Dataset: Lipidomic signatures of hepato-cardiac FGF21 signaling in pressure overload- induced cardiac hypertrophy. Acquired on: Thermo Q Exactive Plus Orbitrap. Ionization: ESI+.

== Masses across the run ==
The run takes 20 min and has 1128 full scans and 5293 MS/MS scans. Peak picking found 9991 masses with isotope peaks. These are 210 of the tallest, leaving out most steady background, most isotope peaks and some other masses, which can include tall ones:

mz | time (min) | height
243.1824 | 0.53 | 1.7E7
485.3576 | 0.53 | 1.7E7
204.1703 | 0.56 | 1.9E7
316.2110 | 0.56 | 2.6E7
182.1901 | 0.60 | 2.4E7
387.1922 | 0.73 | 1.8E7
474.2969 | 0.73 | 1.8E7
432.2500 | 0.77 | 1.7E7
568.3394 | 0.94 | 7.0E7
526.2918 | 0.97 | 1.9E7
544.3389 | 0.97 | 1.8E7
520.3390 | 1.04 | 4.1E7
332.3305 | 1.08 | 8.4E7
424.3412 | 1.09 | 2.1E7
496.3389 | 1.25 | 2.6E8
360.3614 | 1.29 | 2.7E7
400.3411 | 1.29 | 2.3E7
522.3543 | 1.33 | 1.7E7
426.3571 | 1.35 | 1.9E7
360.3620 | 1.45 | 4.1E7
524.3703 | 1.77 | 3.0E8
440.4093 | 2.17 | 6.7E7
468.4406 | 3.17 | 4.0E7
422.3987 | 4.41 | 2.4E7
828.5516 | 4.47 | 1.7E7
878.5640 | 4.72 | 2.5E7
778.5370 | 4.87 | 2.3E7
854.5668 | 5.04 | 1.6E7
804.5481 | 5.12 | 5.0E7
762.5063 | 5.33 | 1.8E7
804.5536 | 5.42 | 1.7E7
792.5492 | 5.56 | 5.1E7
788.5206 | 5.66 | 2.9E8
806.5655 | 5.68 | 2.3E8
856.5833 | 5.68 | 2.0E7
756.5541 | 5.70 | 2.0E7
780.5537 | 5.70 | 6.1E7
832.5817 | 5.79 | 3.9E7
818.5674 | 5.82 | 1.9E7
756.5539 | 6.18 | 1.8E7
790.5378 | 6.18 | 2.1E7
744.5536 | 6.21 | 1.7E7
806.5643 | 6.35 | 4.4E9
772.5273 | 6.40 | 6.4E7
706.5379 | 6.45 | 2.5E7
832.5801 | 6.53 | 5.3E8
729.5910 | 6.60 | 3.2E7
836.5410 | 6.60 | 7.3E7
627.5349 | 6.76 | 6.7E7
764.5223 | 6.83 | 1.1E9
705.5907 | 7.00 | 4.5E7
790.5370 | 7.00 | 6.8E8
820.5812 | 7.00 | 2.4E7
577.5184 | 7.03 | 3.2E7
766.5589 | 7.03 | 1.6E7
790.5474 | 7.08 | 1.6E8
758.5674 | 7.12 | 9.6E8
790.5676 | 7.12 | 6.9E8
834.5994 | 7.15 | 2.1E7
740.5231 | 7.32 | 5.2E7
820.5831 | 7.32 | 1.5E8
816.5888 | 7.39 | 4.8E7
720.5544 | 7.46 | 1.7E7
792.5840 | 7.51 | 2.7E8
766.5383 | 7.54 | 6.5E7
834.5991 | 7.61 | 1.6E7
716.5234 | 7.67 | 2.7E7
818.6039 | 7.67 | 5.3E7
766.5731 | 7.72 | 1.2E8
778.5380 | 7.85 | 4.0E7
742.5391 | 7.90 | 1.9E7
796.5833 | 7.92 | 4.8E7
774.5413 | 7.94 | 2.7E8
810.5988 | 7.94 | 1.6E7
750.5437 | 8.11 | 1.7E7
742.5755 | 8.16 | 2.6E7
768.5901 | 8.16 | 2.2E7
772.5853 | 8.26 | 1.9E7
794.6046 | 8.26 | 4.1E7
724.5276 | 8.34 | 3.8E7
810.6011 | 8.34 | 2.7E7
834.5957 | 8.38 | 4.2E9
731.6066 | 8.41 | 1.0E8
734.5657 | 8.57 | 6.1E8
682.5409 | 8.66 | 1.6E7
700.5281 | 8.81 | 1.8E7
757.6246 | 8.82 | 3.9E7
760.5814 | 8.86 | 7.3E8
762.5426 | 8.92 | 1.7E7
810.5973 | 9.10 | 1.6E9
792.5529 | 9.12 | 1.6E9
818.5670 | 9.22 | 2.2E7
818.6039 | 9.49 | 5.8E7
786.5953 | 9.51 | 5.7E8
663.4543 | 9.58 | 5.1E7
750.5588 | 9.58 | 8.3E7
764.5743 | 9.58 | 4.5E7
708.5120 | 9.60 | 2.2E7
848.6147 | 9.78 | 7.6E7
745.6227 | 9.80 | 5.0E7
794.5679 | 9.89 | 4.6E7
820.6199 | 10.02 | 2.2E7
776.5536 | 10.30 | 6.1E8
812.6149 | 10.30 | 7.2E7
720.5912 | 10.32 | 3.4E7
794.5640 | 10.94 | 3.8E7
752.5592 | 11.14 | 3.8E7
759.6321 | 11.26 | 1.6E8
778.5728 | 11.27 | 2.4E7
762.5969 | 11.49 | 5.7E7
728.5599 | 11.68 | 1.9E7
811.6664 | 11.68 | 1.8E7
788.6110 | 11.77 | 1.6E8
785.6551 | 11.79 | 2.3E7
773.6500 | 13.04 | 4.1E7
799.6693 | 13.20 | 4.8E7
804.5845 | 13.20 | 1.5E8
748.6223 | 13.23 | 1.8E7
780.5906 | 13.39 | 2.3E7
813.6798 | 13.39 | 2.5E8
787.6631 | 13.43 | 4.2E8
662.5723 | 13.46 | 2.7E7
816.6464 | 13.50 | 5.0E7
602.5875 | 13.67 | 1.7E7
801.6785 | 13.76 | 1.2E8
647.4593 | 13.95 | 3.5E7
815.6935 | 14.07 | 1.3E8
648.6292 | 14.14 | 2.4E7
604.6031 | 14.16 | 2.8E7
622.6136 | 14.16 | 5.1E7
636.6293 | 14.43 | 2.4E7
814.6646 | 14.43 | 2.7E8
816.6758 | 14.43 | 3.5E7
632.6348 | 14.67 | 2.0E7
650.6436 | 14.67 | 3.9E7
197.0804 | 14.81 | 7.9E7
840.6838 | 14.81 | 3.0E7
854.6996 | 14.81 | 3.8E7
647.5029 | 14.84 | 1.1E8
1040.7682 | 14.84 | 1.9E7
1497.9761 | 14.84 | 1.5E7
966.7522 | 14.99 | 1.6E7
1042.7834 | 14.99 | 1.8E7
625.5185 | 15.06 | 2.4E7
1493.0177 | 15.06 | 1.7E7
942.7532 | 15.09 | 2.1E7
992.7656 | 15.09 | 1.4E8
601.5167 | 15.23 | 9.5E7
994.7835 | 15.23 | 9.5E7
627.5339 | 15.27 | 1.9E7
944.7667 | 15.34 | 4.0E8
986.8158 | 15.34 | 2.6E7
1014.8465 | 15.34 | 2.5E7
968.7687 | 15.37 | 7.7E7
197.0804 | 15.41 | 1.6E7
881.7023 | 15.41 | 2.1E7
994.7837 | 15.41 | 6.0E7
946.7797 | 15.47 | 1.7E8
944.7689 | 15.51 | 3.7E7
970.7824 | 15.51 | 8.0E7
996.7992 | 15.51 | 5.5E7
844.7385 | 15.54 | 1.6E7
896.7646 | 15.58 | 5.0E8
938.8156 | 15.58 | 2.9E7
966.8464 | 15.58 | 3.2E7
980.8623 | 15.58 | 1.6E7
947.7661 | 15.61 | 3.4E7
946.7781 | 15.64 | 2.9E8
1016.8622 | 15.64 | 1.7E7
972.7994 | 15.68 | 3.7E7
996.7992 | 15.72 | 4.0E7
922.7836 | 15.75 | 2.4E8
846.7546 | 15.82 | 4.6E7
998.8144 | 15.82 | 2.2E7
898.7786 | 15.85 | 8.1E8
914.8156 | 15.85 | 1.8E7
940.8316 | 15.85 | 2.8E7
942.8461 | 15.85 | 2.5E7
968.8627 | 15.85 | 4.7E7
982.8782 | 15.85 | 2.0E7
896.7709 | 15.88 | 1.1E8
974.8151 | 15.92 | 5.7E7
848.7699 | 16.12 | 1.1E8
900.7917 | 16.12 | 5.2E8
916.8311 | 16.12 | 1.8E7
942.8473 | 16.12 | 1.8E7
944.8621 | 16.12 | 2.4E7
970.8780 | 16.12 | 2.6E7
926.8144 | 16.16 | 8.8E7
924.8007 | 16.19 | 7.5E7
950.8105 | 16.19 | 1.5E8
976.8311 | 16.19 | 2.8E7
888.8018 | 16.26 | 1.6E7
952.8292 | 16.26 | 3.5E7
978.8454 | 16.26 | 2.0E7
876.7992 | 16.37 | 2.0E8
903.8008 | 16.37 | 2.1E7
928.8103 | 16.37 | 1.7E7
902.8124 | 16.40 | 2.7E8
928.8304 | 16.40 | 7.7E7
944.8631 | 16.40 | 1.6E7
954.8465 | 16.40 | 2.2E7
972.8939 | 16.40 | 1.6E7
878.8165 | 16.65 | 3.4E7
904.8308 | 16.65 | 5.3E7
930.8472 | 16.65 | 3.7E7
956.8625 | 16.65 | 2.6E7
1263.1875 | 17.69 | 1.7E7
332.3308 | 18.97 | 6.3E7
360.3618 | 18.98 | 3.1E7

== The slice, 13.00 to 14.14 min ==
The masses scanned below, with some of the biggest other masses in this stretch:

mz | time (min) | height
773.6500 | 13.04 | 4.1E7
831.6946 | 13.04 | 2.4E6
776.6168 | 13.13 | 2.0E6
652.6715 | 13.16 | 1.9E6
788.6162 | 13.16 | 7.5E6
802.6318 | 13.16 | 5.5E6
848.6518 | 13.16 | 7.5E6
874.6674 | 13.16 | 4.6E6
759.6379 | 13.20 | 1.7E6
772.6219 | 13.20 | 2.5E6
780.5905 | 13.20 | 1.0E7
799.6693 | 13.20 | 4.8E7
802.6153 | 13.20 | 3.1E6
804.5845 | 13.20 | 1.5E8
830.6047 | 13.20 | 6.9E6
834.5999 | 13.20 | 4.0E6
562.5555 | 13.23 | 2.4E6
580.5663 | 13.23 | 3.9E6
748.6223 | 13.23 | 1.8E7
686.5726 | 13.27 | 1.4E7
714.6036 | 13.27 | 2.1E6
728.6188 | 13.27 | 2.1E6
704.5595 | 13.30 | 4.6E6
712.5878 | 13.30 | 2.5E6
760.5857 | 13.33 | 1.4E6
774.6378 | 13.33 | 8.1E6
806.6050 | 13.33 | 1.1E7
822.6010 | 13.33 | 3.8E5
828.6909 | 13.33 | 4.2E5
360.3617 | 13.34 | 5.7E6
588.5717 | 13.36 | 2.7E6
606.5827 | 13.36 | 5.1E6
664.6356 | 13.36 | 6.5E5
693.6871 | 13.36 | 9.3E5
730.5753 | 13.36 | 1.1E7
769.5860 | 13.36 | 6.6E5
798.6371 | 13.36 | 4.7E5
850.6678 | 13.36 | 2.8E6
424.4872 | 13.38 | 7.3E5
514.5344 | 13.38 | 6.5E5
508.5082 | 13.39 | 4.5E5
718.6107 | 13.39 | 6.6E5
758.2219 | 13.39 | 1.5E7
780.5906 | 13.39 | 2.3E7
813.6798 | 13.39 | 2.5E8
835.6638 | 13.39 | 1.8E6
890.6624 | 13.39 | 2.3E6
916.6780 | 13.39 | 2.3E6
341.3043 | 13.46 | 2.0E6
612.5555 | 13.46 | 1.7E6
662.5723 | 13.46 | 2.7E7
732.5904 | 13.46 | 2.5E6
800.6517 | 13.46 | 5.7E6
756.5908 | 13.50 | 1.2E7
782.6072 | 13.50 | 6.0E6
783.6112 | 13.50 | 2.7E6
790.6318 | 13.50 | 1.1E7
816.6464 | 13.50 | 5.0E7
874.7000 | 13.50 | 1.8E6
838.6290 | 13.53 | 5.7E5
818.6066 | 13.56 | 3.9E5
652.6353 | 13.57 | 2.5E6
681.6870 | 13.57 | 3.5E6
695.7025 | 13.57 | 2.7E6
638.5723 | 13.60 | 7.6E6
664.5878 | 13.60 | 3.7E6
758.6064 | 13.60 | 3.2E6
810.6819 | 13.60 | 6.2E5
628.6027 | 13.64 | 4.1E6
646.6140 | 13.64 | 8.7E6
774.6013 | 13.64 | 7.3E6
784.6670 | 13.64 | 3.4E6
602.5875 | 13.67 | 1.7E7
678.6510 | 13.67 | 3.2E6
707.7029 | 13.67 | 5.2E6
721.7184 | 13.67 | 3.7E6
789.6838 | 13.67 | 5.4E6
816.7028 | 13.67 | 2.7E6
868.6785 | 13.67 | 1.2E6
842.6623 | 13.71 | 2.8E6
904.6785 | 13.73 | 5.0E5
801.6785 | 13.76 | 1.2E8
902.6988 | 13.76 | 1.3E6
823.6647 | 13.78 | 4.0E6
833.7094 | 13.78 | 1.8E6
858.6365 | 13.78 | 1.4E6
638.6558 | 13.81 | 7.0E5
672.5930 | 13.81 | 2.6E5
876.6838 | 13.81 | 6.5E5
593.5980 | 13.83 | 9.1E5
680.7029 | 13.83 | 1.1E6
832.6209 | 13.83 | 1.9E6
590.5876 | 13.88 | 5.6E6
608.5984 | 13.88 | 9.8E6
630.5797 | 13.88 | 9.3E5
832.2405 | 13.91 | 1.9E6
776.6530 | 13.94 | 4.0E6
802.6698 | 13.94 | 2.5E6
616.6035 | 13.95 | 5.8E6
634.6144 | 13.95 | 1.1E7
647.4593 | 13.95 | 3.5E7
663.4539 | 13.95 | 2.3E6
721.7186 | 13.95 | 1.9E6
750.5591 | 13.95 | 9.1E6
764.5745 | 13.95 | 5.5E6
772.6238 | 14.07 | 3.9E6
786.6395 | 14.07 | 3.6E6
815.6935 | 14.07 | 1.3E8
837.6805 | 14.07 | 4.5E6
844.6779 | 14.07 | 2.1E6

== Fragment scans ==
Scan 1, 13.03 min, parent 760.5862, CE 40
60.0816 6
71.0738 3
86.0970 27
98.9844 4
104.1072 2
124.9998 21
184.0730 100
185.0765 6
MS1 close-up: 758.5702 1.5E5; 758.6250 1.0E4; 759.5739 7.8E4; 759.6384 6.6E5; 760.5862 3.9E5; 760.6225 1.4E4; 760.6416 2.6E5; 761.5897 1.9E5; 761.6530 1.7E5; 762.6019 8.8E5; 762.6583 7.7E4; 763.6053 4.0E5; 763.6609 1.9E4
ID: phosphatidylcholine; PC 34:1; C42H82NO8P; [M+H]+.
Peaks: m/z 184.0730 C5H15NO4P+; m/z 124.9998 C2H6O4P+; m/z 86.0970 C5H12N+; m/z 60.0816 C3H10N+

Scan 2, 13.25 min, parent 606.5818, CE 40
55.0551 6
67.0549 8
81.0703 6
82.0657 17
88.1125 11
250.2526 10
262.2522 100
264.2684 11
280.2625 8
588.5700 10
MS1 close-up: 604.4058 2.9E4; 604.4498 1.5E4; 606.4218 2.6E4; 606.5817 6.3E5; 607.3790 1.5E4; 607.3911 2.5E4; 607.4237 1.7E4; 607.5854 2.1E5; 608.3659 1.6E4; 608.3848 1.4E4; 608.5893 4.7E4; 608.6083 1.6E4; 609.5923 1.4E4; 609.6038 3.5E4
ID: A weak lead: Cer 39:2;O2, C39H75NO3, [M+H]+.
Peaks: m/z 588.5700 C39H74NO2+ (loss of H2O); m/z 264.2684 C18H34N+; m/z 262.2522 C18H32N+; m/z 250.2526 C17H32N+; m/z 88.1125 C5H14N+; m/z 82.0657 C5H8N+; m/z 81.0703 C6H9+; m/z 67.0549 C5H7+; m/z 55.0551 C4H7+

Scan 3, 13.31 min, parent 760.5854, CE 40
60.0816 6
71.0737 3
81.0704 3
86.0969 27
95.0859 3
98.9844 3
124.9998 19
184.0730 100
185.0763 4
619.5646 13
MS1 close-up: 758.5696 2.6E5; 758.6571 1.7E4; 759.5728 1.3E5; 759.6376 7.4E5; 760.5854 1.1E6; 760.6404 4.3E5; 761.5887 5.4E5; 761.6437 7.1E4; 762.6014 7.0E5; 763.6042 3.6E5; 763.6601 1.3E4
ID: Composition C42H83NO8P+; not identified further. Likely class: Glycerophospholipids.
Peaks: m/z 619.5646 C40H75O4+ (loss of C2H8NO4P); m/z 184.0730 C5H15NO4P+; m/z 124.9998 C2H6O4P+; m/z 86.0969 C5H12N+; m/z 60.0816 C3H10N+

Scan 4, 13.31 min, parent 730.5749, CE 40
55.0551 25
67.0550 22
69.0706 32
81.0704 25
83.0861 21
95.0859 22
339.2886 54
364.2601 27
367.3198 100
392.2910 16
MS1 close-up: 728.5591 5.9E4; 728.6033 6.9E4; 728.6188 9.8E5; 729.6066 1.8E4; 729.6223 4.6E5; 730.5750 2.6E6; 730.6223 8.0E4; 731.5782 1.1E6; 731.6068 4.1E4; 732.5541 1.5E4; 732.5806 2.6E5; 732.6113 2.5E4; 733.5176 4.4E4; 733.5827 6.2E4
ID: [M+H]+ of PE O-36:2, C41H80NO7P.
Peaks: m/z 392.2910 C24H40O4+•; m/z 367.3198 C23H43O3+; m/z 364.2601 C18H39NO4P+; m/z 339.2886 C21H39O3+; m/z 95.0859 C7H11+; m/z 83.0861 C6H11+; m/z 81.0704 C6H9+; m/z 69.0706 C5H9+; m/z 67.0550 C5H7+; m/z 55.0551 C4H7+

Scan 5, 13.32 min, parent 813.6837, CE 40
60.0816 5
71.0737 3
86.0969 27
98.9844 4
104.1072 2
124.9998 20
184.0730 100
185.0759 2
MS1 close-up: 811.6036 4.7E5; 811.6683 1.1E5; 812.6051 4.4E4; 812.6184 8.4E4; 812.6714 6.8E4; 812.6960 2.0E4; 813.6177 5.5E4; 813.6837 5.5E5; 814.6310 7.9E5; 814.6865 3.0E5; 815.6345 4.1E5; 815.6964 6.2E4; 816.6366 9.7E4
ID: Lipid: SM 42:2;O2 (C47H93N2O6P, [M+H]+).
Peaks: m/z 184.0730 C5H15NO4P+; m/z 124.9998 C2H6O4P+; m/z 86.0969 C5H12N+; m/z 60.0816 C3H10N+

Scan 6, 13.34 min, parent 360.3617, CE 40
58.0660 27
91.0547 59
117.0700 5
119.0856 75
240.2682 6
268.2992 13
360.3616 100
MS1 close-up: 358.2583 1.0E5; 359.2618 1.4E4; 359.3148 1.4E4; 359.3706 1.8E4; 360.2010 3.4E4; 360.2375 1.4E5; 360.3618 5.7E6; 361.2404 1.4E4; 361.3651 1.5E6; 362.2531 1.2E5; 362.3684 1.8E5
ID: Composition C25H46N+; not identified further. Likely class: Benzene and substituted derivatives.
Peaks: m/z 360.3616 precursor; m/z 268.2992 C18H38N+ (loss of C7H8); m/z 240.2682 C16H34N+ (loss of C9H12); m/z 119.0856 C9H11+; m/z 117.0700 C9H9+; m/z 91.0547 C7H7+; m/z 58.0660 C3H8N+

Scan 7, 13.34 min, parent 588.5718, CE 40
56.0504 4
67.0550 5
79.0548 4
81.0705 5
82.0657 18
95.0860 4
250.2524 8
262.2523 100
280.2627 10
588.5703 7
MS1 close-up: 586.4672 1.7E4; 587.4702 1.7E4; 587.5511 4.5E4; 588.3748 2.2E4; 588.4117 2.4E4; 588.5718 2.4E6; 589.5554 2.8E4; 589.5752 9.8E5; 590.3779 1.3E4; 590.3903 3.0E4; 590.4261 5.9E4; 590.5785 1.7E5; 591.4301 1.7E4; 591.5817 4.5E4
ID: Comes out with scan 2, and the two masses fit one molecule, C39H75NO3, as [M+H]+ there and [M+H-H2O]+ here. So this ion is probably C39H74NO2+.
Peaks: m/z 588.5703 precursor; m/z 280.2627 C18H34NO+; m/z 262.2523 C18H32N+; m/z 250.2524 C17H32N+; m/z 82.0657 C5H8N+; m/z 81.0705 C6H9+; m/z 67.0550 C5H7+

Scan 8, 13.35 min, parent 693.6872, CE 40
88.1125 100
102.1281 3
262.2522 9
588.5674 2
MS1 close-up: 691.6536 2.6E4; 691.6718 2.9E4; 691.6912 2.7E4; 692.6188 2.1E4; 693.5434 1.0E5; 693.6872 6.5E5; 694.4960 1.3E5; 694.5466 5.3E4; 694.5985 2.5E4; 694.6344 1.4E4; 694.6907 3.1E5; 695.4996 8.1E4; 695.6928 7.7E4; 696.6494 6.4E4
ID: C44H89N2O3+ fits the precursor's mass; [M+H]+ of C44H88N2O3. Structure not assigned.
Peaks: m/z 262.2522 C18H32N+; m/z 88.1125 C5H14N+

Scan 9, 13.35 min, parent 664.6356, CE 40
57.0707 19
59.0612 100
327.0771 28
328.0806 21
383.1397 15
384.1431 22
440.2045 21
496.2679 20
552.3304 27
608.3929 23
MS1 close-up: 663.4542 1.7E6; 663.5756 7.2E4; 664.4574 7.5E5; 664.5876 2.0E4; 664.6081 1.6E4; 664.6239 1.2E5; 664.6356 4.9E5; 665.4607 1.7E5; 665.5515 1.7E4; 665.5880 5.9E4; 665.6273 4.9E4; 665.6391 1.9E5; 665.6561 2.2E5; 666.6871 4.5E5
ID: Small ions: 59.0612 C2H7N2+, 57.0707 C4H9+. The spectrum may be mixed.

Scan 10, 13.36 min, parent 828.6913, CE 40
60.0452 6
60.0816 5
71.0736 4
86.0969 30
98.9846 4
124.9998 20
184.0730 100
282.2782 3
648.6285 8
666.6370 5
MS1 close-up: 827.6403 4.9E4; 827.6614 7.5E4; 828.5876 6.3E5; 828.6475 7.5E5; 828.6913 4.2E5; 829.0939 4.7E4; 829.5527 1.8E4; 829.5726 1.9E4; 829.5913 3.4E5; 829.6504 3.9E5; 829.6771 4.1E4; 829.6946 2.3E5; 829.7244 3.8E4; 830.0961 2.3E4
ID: Small ions: 86.0969 C5H12N+, 60.0816 C3H10N+, 60.0452 C2H6NO+. The spectrum may be mixed.

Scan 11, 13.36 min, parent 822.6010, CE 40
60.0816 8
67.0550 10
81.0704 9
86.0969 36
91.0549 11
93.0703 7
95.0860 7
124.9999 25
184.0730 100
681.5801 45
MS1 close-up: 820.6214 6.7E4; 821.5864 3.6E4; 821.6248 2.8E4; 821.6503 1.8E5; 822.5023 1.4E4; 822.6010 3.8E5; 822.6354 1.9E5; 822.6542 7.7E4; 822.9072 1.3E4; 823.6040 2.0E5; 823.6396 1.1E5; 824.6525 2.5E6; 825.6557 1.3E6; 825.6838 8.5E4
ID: Best ion formula, uncertain: C47H85NO8P+.
Peaks: m/z 184.0730 C5H15NO4P+; m/z 124.9999 C2H6O4P+; m/z 95.0860 C7H11+; m/z 93.0703 C7H9+; m/z 91.0549 C7H7+; m/z 86.0969 C5H12N+; m/z 81.0704 C6H9+; m/z 67.0550 C5H7+; m/z 60.0816 C3H10N+

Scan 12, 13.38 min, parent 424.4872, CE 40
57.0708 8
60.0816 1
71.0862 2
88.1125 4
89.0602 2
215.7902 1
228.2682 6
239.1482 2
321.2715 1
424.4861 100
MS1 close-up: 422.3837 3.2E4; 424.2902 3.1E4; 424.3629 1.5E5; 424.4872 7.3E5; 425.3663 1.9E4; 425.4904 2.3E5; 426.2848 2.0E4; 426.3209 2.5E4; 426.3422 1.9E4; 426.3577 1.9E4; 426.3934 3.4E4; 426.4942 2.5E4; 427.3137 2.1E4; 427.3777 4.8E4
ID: Best ion formula, uncertain: C29H62N+. This spectrum alone may not be enough to confirm it.
Peaks: m/z 424.4861 precursor; m/z 228.2682 C15H34N+ (loss of C14H28); m/z 88.1125 C5H14N+; m/z 71.0862 C5H11+; m/z 60.0816 C3H10N+; m/z 57.0708 C4H9+
Ranked candidates: N-methyl-N-tetradecyltetradecan-1-amine, CCCCCCCCCCCCCCN(C)CCCCCCCCCCCCCC as [M+H]+: 0.08; butyl-didodecyl-methylazanium, CCCCCCCCCCCC[N+](C)(CCCC)CCCCCCCCCCCC as [M]+: 0.03; not listed: 0.89

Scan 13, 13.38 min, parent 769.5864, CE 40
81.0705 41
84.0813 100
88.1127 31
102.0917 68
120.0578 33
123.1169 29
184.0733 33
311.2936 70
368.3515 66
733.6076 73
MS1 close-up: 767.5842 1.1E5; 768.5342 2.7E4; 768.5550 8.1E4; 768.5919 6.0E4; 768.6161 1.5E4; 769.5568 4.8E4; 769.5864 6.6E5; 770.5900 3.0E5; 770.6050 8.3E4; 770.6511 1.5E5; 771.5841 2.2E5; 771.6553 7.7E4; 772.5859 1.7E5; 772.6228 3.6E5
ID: Small ions: 123.1169 C9H15+, 88.1127 C5H14N+, 84.0813 C5H10N+, 81.0705 C6H9+. Possible markers: 84.0813 (lysine or pipecolate immonium).

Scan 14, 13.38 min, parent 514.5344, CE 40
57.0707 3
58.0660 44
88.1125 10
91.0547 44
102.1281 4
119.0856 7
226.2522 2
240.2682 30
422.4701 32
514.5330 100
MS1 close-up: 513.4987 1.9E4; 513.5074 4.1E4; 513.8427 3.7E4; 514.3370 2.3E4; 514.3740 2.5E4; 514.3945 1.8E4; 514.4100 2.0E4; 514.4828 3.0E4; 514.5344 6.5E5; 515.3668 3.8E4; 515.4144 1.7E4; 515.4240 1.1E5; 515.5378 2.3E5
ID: Ion C36H68N+, likely [M]+ of C36H68N; structure open. Likely class: Benzene and substituted derivatives.
Peaks: m/z 514.5330 precursor; m/z 240.2682 C16H34N+; m/z 226.2522 C15H32N+; m/z 119.0856 C9H11+; m/z 102.1281 C6H16N+; m/z 91.0547 C7H7+; m/z 88.1125 C5H14N+; m/z 58.0660 C3H8N+; m/z 57.0707 C4H9+

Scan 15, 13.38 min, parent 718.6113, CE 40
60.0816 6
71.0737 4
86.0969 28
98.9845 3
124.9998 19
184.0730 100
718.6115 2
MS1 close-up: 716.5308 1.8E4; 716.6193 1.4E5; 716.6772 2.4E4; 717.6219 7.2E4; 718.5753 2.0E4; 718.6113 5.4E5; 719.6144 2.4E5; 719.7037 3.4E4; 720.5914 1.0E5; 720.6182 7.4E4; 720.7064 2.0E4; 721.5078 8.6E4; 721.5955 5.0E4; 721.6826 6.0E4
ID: Best ion formula, uncertain: C41H85NO6P+.
Peaks: m/z 718.6115 precursor; m/z 184.0730 C5H15NO4P+; m/z 124.9998 C2H6O4P+; m/z 86.0969 C5H12N+; m/z 60.0816 C3H10N+

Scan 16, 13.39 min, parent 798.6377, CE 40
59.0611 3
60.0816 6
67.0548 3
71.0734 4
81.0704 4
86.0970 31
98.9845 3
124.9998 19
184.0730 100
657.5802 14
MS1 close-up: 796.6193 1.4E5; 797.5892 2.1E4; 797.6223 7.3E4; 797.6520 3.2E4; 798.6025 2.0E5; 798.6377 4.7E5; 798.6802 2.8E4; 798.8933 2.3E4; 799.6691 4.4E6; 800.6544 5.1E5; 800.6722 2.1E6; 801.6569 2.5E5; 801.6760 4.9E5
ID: Lipid: PC O-38:3 (C46H88NO7P, [M+H]+).
Peaks: m/z 657.5802 C43H77O4+; m/z 184.0730 C5H15NO4P+; m/z 124.9998 C2H6O4P+; m/z 86.0970 C5H12N+; m/z 60.0816 C3H10N+

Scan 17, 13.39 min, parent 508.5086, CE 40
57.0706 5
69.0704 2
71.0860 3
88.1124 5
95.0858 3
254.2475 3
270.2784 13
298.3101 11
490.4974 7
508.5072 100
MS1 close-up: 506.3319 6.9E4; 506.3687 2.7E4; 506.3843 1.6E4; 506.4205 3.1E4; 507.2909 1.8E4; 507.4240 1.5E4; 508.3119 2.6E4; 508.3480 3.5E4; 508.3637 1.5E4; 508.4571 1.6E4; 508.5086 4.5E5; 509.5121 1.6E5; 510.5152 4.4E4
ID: Best ion formula, uncertain: C33H66NO2+. This scan alone may not settle the call.
Peaks: m/z 508.5072 precursor; m/z 490.4974 C33H64NO+ (loss of H2O); m/z 298.3101 C19H40NO+; m/z 270.2784 C17H36NO+; m/z 254.2475 C16H32NO+; m/z 95.0858 C7H11+; m/z 88.1124 C5H14N+; m/z 71.0860 C5H11+; m/z 69.0704 C5H9+; m/z 57.0706 C4H9+

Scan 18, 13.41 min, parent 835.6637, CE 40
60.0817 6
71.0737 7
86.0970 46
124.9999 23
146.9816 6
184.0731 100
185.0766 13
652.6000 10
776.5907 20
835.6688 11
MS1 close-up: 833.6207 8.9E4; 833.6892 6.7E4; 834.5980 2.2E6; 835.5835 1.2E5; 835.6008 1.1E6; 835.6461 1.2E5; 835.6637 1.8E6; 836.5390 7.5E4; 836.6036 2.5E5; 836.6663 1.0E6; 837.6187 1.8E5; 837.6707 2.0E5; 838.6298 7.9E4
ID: Elutes with scan 5, and together they fit one molecule, C47H93N2O6P, as [M+H]+ there and [M+Na]+ here. So this ion is probably C47H93N2NaO6P+.
Peaks: m/z 835.6688 precursor; m/z 776.5907 C44H84NNaO6P+ (loss of C3H9N); m/z 146.9816 C2H5NaO4P+; m/z 86.0970 C5H12N+; m/z 60.0817 C3H10N+

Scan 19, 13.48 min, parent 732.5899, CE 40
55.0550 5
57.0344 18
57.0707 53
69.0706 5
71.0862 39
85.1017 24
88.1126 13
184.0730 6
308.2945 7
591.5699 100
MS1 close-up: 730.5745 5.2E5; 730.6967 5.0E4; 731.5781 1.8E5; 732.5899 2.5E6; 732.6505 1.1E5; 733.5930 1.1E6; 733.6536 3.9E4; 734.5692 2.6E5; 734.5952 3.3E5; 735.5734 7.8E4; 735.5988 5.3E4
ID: Composition C41H83NO7P+; not identified further. Likely class: Glycerophospholipids.
Peaks: m/z 591.5699 C39H75O3+ (loss of C2H8NO4P); m/z 308.2945 C20H38NO+; m/z 184.0730 C5H15NO4P+; m/z 88.1126 C5H14N+; m/z 85.1017 C6H13+; m/z 71.0862 C5H11+; m/z 69.0706 C5H9+; m/z 57.0707 C4H9+; m/z 57.0344 C3H5O+; m/z 55.0550 C4H7+

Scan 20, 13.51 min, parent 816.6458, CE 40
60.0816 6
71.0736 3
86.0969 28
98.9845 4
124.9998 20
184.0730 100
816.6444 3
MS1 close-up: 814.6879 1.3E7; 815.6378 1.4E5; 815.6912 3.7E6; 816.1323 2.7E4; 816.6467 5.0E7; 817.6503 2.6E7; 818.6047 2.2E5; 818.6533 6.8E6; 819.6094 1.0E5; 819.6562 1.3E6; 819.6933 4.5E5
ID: Lipid: PC 38:1 (C46H90NO8P, [M+H]+). Sum composition; the individual chains are not resolved.
Peaks: m/z 816.6444 precursor; m/z 184.0730 C5H15NO4P+; m/z 124.9998 C2H6O4P+; m/z 86.0969 C5H12N+; m/z 60.0816 C3H10N+

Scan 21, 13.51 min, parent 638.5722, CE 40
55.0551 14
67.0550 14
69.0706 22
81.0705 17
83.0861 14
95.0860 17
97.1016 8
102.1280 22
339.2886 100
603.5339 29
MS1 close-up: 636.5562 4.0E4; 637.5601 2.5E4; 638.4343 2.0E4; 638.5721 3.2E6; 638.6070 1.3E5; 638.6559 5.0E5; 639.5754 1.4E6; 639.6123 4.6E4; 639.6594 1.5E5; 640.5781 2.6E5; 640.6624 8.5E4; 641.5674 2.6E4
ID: Composition C39H76NO5+; not identified further. Likely class: Glycerolipids.
Peaks: m/z 603.5339 C39H71O4+ (loss of H2O + NH3); m/z 339.2886 C21H39O3+; m/z 97.1016 C7H13+; m/z 95.0860 C7H11+; m/z 83.0861 C6H11+; m/z 81.0705 C6H9+; m/z 69.0706 C5H9+; m/z 67.0550 C5H7+; m/z 55.0551 C4H7+

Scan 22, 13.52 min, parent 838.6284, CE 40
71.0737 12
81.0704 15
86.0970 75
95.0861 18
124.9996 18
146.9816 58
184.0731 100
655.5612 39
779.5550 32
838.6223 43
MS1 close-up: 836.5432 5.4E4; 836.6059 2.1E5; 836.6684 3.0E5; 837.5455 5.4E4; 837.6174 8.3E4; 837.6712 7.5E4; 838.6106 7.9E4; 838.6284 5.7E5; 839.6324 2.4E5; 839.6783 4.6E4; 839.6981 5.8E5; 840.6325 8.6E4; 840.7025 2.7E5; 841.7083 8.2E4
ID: Appears at about the same time as scan 20, and the two masses fit one molecule, C46H90NO8P, as [M+H]+ there and [M+Na]+ here. So this ion is probably C46H90NNaO8P+.
Peaks: m/z 838.6223 precursor; m/z 779.5550 C43H81NaO8P+ (loss of C3H9N); m/z 146.9816 C2H5NaO4P+; m/z 95.0861 C7H11+; m/z 86.0970 C5H12N+; m/z 81.0704 C6H9+

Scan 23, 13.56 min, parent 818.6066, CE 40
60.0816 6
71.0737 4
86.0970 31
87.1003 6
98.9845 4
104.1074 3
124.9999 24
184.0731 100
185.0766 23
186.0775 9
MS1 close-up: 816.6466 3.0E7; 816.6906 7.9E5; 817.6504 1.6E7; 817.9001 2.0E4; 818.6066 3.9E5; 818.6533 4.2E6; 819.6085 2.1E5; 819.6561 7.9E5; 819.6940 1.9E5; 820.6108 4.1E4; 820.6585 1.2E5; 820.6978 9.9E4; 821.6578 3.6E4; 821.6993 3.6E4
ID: Ion C48H85NO7P+, likely [M+H]+ of C48H84NO7P; structure open. Likely class: Glycerophospholipids.
Peaks: m/z 184.0731 C5H15NO4P+; m/z 124.9999 C2H6O4P+; m/z 98.9845 H4O4P+; m/z 86.0970 C5H12N+; m/z 60.0816 C3H10N+

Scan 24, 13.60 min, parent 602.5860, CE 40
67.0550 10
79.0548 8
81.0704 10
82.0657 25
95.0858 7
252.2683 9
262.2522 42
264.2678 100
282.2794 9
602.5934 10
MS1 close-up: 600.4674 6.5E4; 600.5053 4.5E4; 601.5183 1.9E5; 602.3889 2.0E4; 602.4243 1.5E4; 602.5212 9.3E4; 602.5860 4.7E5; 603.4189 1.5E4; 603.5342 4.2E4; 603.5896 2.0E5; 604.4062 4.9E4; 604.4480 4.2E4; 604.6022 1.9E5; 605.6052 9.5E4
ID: Composition C40H76NO2+; not identified further. Likely class: Fatty Acyls.
Peaks: m/z 602.5934 precursor; m/z 282.2794 C18H36NO+; m/z 264.2678 C18H34N+; m/z 262.2522 C18H32N+; m/z 252.2683 C17H34N+; m/z 95.0858 C7H11+; m/z 82.0657 C5H8N+; m/z 81.0704 C6H9+; m/z 79.0548 C6H7+; m/z 67.0550 C5H7+

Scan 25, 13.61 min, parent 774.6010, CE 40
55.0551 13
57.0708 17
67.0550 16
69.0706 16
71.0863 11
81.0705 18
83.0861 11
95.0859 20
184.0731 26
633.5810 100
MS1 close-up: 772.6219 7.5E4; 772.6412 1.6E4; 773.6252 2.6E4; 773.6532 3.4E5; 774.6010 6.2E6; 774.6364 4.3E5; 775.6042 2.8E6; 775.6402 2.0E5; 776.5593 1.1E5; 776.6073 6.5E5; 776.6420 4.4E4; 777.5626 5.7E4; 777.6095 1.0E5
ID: Composition C43H85NO8P+; not identified further. Likely class: Glycerophospholipids.
Peaks: m/z 633.5810 C41H77O4+ (loss of C2H8NO4P); m/z 184.0731 C5H15NO4P+; m/z 95.0859 C7H11+; m/z 83.0861 C6H11+; m/z 81.0705 C6H9+; m/z 71.0863 C5H11+; m/z 69.0706 C5H9+; m/z 67.0550 C5H7+; m/z 57.0708 C4H9+; m/z 55.0551 C4H7+

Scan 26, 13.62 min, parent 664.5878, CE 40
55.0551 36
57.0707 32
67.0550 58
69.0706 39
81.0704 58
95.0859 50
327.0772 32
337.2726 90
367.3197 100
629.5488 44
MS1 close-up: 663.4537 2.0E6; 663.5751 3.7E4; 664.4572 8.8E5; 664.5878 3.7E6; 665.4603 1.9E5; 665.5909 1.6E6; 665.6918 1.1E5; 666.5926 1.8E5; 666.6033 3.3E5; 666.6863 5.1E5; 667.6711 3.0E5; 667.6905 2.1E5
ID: DG 18:2_20:1, C41H74O5, [M+NH4]+; diacylglycerol by its class-specific fragments.
Peaks: m/z 629.5488 C41H73O4+ (loss of H2O + NH3); m/z 367.3197 C23H43O3+; m/z 95.0859 C7H11+; m/z 81.0704 C6H9+; m/z 69.0706 C5H9+; m/z 67.0550 C5H7+; m/z 57.0707 C4H9+; m/z 55.0551 C4H7+

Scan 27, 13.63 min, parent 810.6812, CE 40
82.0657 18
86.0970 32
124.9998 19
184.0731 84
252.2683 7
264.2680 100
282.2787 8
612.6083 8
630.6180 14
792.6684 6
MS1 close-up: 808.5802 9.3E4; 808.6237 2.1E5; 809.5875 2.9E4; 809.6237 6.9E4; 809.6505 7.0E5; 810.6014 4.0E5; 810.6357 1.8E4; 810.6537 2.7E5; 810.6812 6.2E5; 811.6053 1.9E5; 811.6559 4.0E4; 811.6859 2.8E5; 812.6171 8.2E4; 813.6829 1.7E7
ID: Small ions: 86.0970 C5H12N+, 82.0657 C5H8N+. The spectrum may be mixed.

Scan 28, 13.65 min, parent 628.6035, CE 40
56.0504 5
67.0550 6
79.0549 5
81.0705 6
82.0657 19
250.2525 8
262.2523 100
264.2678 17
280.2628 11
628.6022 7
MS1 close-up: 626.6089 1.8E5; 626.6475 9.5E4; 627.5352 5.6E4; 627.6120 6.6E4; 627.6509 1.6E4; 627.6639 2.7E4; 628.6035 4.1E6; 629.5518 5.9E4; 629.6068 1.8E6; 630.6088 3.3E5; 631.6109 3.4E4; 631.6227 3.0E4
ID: Composition C42H78NO2+; not identified further.
Peaks: m/z 628.6022 precursor; m/z 280.2628 C18H34NO+; m/z 264.2678 C18H34N+; m/z 262.2523 C18H32N+; m/z 250.2525 C17H32N+; m/z 82.0657 C5H8N+; m/z 81.0705 C6H9+; m/z 79.0549 C6H7+; m/z 67.0550 C5H7+; m/z 56.0504 C3H6N+

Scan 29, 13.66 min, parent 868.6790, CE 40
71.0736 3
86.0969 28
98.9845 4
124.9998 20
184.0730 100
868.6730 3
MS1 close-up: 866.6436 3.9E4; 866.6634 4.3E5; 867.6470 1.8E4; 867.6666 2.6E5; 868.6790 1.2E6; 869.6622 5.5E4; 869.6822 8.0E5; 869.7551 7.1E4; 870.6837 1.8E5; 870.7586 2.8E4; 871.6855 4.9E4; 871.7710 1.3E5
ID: phosphatidylcholine; PC 42:3; C50H94NO8P; [M+H]+. Only the total of carbons and double bonds is known.
Peaks: m/z 868.6730 precursor; m/z 184.0730 C5H15NO4P+; m/z 124.9998 C2H6O4P+; m/z 86.0969 C5H12N+

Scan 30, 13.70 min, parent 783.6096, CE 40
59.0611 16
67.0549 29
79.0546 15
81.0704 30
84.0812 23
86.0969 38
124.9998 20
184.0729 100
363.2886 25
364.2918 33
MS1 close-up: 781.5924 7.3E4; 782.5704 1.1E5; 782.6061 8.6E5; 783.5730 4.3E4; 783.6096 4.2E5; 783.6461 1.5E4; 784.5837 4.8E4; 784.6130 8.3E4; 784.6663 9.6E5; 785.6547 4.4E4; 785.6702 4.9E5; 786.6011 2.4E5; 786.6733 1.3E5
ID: Composition C45H85NO7P+; not identified further. Likely class: Glycerophospholipids. What was isolated is the M+1 isotope of that ion.

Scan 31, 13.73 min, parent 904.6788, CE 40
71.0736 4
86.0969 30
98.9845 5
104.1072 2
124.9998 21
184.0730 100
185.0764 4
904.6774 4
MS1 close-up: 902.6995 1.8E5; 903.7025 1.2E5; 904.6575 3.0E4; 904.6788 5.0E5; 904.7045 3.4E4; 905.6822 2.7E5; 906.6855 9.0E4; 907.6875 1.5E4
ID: Composition C53H95NO8P+; not identified further. Likely class: Glycerophospholipids.
Peaks: m/z 904.6774 precursor; m/z 184.0730 C5H15NO4P+; m/z 124.9998 C2H6O4P+; m/z 98.9845 H4O4P+; m/z 86.0969 C5H12N+

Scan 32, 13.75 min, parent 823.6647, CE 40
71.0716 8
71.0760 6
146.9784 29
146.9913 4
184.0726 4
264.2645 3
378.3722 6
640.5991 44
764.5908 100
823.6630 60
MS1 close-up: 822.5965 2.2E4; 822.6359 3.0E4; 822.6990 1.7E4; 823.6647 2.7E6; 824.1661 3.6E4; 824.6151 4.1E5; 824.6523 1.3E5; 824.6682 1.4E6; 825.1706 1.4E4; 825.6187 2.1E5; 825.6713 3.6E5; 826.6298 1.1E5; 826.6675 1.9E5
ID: Ion C46H93N2NaO6P+, likely [M+Na]+ of C46H93N2O6P; structure open. Likely class: Sphingolipids.
Peaks: m/z 823.6630 precursor; m/z 764.5908 C43H84NNaO6P+ (loss of C3H9N)

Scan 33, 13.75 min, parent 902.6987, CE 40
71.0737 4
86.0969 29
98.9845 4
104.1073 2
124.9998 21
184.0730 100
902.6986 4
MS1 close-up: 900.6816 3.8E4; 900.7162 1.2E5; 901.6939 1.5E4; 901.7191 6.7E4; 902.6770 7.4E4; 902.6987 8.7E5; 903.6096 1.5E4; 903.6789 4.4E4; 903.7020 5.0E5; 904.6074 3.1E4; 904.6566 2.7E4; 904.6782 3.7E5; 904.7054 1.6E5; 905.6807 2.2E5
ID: Ion C54H97NO7P+, likely [M+H]+ of C54H96NO7P; structure open.
Peaks: m/z 902.6986 precursor; m/z 184.0730 C5H15NO4P+; m/z 124.9998 C2H6O4P+; m/z 98.9845 H4O4P+; m/z 86.0969 C5H12N+

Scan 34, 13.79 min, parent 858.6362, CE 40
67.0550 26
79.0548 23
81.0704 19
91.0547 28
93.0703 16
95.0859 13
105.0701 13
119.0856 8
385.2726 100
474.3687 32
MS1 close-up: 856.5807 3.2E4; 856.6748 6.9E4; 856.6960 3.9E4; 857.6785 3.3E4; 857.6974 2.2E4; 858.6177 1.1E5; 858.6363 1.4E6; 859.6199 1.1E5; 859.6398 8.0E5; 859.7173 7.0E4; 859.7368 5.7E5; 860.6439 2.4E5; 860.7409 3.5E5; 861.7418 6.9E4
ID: Composition C51H89NO7P+; not identified further. Likely class: Glycerophospholipids.
Peaks: m/z 119.0856 C9H11+; m/z 105.0701 C8H9+; m/z 95.0859 C7H11+; m/z 93.0703 C7H9+; m/z 91.0547 C7H7+; m/z 81.0704 C6H9+; m/z 79.0548 C6H7+; m/z 67.0550 C5H7+

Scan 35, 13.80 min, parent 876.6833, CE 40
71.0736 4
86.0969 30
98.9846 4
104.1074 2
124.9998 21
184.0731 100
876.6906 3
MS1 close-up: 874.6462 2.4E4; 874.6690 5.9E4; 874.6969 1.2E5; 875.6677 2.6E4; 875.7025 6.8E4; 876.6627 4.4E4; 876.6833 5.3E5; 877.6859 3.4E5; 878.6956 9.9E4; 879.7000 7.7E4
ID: [M+H]+ of PC O-44:6, C52H94NO7P (rule-based lipid annotation).
Peaks: m/z 876.6906 precursor; m/z 184.0731 C5H15NO4P+; m/z 124.9998 C2H6O4P+; m/z 86.0969 C5H12N+

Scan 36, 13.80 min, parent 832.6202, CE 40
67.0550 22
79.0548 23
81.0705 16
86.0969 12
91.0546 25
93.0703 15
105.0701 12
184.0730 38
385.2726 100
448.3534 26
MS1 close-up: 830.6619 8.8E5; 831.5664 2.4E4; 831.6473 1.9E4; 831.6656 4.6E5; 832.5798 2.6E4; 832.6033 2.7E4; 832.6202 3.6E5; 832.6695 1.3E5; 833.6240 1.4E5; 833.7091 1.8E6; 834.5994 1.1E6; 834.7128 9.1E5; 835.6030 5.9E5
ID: Composition C49H87NO7P+; not identified further. Likely class: Glycerophospholipids.
Peaks: m/z 448.3534 C28H48O4+•; m/z 184.0730 C5H15NO4P+; m/z 105.0701 C8H9+; m/z 93.0703 C7H9+; m/z 91.0546 C7H7+; m/z 86.0969 C5H12N+; m/z 81.0705 C6H9+; m/z 79.0548 C6H7+; m/z 67.0550 C5H7+

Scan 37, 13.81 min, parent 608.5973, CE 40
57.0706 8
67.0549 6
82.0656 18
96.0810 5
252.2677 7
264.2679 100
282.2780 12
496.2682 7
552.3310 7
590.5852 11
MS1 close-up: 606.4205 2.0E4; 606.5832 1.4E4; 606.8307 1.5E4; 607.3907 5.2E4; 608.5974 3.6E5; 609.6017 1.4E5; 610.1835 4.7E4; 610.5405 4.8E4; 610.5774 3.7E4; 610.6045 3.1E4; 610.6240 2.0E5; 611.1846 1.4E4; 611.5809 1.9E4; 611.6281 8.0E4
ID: [M+H]+ of Cer 18:1;O2/21:0, C39H77NO3 (rule-based lipid annotation).
Peaks: m/z 590.5852 C39H76NO2+ (loss of H2O); m/z 264.2679 C18H34N+; m/z 96.0810 C6H10N+; m/z 82.0656 C5H8N+; m/z 67.0549 C5H7+; m/z 57.0706 C4H9+

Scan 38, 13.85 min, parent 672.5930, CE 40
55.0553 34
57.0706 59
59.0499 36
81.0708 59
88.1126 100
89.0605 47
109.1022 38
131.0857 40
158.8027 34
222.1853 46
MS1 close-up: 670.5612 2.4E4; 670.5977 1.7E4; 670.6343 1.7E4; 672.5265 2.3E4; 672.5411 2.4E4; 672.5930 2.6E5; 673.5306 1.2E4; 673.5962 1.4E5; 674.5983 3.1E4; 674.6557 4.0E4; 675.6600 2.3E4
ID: Best ion formula, uncertain: C43H78NO4+. Another ion of the same compound would help confirm this.
Peaks: m/z 222.1853 C14H24NO+; m/z 131.0857 C10H11+; m/z 109.1022 C8H13+; m/z 88.1126 C5H14N+; m/z 81.0708 C6H9+; m/z 59.0499 C3H7O+; m/z 57.0706 C4H9+; m/z 55.0553 C4H7+

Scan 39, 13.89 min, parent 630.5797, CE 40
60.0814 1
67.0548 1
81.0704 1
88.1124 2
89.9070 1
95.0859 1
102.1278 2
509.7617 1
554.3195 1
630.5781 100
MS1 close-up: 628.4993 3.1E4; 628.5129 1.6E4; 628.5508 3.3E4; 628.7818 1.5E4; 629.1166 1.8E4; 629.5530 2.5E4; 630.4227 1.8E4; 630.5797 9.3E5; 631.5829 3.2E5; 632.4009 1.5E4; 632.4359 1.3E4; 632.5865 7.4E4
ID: Elutes with scan 37, and the two masses fit one molecule, C39H77NO3, as [M+H]+ there and [M+Na]+ here. [M+Na]+ of Cer 39:1;O2, C39H77NO3. Another ion of the same compound would help confirm this.
Peaks: m/z 630.5781 precursor; m/z 102.1278 C6H16N+; m/z 95.0859 C7H11+; m/z 88.1124 C5H14N+; m/z 81.0704 C6H9+; m/z 67.0548 C5H7+; m/z 60.0814 C3H10N+

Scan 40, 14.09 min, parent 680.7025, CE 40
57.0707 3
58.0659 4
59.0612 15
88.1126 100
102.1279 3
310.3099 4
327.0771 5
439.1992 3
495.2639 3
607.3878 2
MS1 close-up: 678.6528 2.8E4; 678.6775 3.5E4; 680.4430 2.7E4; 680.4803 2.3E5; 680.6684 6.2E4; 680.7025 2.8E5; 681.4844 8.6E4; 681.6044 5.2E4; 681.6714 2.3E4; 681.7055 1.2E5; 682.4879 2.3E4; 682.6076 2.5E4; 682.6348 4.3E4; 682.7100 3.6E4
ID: Small ions: 88.1126 C5H14N+, 59.0612 C2H7N2+. Ranked ion formulas (unconfirmed): C48H90N+, score 0.29; C43H90N3O2+, score 0.14. The spectrum may be mixed.

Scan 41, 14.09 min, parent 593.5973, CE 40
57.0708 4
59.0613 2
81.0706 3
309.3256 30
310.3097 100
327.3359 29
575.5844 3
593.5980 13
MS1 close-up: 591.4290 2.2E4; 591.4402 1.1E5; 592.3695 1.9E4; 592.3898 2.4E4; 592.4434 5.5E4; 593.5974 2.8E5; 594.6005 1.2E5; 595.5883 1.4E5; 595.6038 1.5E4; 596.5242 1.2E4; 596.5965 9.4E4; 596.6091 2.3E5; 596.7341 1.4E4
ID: [M+H]+ of C38H76N2O2; probably CCCCCCCCCCCCCCCCCC(=O)NCCNC(=O)CCCCCCCCCCCCCCCCC or a near isomer. Likely class: Fatty Acyls.
Peaks: m/z 593.5980 precursor; m/z 327.3359 C20H43N2O+; m/z 310.3097 C20H40NO+; m/z 309.3256 C20H41N2+; m/z 57.0708 C4H9+

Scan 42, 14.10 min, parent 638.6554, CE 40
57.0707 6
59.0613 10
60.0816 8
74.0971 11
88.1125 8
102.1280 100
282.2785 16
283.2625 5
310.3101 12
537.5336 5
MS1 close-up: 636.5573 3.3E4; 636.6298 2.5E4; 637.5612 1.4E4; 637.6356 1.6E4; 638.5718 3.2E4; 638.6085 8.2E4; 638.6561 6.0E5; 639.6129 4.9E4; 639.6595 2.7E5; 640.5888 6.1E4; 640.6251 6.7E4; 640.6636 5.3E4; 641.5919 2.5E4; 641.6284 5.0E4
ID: Small ions: 102.1280 C6H16N+, 88.1125 C5H14N+, 74.0971 C4H12N+, 60.0816 C3H10N+, 59.0613 C2H7N2+, 57.0707 C4H9+. Ranked ion formulas (unconfirmed): C45H84N+, score 0.20.

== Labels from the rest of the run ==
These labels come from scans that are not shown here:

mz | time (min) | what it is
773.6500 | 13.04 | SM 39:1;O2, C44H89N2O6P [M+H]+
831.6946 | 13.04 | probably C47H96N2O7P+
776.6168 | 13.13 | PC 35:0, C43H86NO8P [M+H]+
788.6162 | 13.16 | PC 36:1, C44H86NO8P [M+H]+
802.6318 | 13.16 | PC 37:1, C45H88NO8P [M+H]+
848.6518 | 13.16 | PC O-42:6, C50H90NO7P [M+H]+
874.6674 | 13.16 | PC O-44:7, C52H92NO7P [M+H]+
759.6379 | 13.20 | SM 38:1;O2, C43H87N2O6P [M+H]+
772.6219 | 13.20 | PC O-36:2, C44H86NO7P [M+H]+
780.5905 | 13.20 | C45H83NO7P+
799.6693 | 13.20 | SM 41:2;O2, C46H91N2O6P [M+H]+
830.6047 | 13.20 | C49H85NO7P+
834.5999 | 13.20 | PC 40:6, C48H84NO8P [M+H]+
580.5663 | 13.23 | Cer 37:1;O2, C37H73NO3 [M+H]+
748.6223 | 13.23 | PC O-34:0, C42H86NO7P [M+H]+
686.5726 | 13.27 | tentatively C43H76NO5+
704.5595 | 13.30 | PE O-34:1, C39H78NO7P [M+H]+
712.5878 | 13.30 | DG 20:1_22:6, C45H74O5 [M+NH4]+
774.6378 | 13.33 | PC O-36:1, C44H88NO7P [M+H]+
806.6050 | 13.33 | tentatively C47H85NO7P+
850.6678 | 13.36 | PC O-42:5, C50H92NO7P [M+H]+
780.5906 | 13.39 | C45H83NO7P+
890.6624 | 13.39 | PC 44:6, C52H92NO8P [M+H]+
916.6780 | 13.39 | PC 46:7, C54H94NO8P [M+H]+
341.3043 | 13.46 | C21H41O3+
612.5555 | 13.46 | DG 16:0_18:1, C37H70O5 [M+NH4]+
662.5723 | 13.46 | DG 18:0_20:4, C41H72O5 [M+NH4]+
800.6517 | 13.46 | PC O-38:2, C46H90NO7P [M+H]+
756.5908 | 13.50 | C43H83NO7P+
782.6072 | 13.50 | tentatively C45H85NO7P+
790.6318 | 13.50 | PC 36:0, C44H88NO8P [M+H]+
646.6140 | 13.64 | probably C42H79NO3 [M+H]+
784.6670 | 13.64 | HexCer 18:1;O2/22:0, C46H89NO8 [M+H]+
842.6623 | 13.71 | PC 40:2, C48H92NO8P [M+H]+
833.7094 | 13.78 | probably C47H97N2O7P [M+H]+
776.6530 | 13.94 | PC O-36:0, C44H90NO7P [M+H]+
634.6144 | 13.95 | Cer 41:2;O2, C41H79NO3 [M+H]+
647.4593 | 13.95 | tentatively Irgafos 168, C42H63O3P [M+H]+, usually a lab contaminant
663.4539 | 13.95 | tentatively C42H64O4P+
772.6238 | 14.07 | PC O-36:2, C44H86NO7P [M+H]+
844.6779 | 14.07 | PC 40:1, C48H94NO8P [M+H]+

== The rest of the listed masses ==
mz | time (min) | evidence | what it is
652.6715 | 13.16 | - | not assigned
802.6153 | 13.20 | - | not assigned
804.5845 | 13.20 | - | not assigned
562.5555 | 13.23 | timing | probably [M+H-H2O]+ of the molecule that gives 580.5663 (Cer 37:1;O2)
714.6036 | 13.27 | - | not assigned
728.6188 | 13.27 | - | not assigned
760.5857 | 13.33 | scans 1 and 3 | PC 34:1, C42H82NO8P [M+H]+
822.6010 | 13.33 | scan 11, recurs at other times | tentatively C47H85NO8P+ (perhaps background, or a peak's tail)
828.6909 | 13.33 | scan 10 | not assigned
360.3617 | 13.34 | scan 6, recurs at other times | C25H46N+ (perhaps background, or a peak's tail)
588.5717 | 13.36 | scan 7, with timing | probably [M+H-H2O]+ of the molecule that gives 606.5827 (tentatively Cer 39:2;O2)
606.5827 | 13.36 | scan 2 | tentatively Cer 39:2;O2, C39H75NO3 [M+H]+
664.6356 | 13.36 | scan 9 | not assigned
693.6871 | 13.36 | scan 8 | probably C44H88N2O3 [M+H]+
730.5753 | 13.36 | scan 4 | PE O-36:2, C41H80NO7P [M+H]+
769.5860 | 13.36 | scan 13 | not assigned
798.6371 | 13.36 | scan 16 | PC O-38:3, C46H88NO7P [M+H]+
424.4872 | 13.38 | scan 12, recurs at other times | tentatively C29H62N+ (perhaps background, or a peak's tail)
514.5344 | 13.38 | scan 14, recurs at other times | probably C36H68N [M]+ (perhaps background, or a peak's tail)
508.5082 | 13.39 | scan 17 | tentatively C33H66NO2+
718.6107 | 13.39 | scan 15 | tentatively C41H85NO6P+
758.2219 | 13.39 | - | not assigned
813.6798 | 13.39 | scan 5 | SM 42:2;O2, C47H93N2O6P [M+H]+
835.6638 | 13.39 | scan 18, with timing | probably [M+Na]+ of the molecule that gives 813.6798 (SM 42:2;O2)
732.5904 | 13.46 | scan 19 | C41H83NO7P+
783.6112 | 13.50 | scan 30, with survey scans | probably an isotope peak of 782.6072
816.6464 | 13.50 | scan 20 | PC 38:1, C46H90NO8P [M+H]+
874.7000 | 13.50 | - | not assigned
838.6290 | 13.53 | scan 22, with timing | probably [M+Na]+ of the molecule that gives 816.6464 (PC 38:1)
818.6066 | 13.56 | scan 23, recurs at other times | probably C48H84NO7P [M+H]+ (perhaps background, or a peak's tail)
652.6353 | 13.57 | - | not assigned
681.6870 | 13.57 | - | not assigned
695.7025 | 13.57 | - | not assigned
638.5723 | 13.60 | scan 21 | C39H76NO5+
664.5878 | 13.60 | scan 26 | DG 18:2_20:1, C41H74O5 [M+NH4]+
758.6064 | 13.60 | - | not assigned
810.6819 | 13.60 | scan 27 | not assigned
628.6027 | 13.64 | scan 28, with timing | probably [M+H-H2O]+ of the molecule that gives 646.6140 (C42H79NO3)
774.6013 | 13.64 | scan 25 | C43H85NO8P+
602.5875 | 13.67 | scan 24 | C40H76NO2+
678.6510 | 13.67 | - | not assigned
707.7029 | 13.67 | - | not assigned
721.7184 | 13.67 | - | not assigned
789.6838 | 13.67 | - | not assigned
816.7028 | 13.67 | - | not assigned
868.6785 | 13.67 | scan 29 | PC 42:3, C50H94NO8P [M+H]+
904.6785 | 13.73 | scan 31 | C53H95NO8P+
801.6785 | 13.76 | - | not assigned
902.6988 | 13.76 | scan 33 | probably C54H96NO7P [M+H]+
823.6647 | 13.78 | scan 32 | probably C46H93N2O6P [M+Na]+
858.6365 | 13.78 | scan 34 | C51H89NO7P+
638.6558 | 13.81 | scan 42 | not assigned
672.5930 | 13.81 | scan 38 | tentatively C43H78NO4+
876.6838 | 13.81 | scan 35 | PC O-44:6, C52H94NO7P [M+H]+
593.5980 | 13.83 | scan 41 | likely CCCCCCCCCCCCCCCCCC(=O)NCCNC(=O)CCCCCCCCCCCCCCCCC or an isomer, C38H76N2O2 [M+H]+, usually a lab contaminant
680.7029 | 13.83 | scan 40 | not assigned
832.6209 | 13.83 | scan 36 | C49H87NO7P+
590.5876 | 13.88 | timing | probably [M+H-H2O]+ of the molecule that gives 608.5984 (Cer 18:1;O2/21:0)
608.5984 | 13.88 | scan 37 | Cer 18:1;O2/21:0, C39H77NO3 [M+H]+
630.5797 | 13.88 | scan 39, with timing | probably [M+Na]+ of the molecule that gives 608.5984 (Cer 18:1;O2/21:0)
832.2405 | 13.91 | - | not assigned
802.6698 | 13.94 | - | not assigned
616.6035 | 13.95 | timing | probably [M+H-H2O]+ of the molecule that gives 634.6144 (Cer 41:2;O2)
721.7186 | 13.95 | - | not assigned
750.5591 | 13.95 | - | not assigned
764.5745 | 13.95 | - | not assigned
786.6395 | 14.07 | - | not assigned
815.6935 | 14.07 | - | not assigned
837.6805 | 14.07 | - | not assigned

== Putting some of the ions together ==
- At 13.23 min, 2 masses probably come from one molecule, Cer 37:1;O2 (C37H73NO3): 580.5663 [M+H]+ and 562.5555 [M+H-H2O]+.
- At 13.36 min, 2 masses probably come from one molecule, tentatively Cer 39:2;O2 (C39H75NO3): 606.5827 [M+H]+ and 588.5717 [M+H-H2O]+.
- At 13.39 min, 2 masses probably come from one molecule, SM 42:2;O2 (C47H93N2O6P): 813.6798 [M+H]+ and 835.6638 [M+Na]+.
- At 13.50 min, 2 masses probably come from one molecule, PC 38:1 (C46H90NO8P): 816.6464 [M+H]+ and 838.6290 [M+Na]+.
- At 13.64 min, 2 masses probably come from one molecule, C42H79NO3: 646.6140 [M+H]+ and 628.6027 [M+H-H2O]+.
- At 13.88 min, 3 masses probably come from one molecule, Cer 18:1;O2/21:0 (C39H77NO3): 608.5984 [M+H]+, 630.5797 [M+Na]+ and 590.5876 [M+H-H2O]+.
- At 13.95 min, 2 masses probably come from one molecule, Cer 41:2;O2 (C41H79NO3): 634.6144 [M+H]+ and 616.6035 [M+H-H2O]+.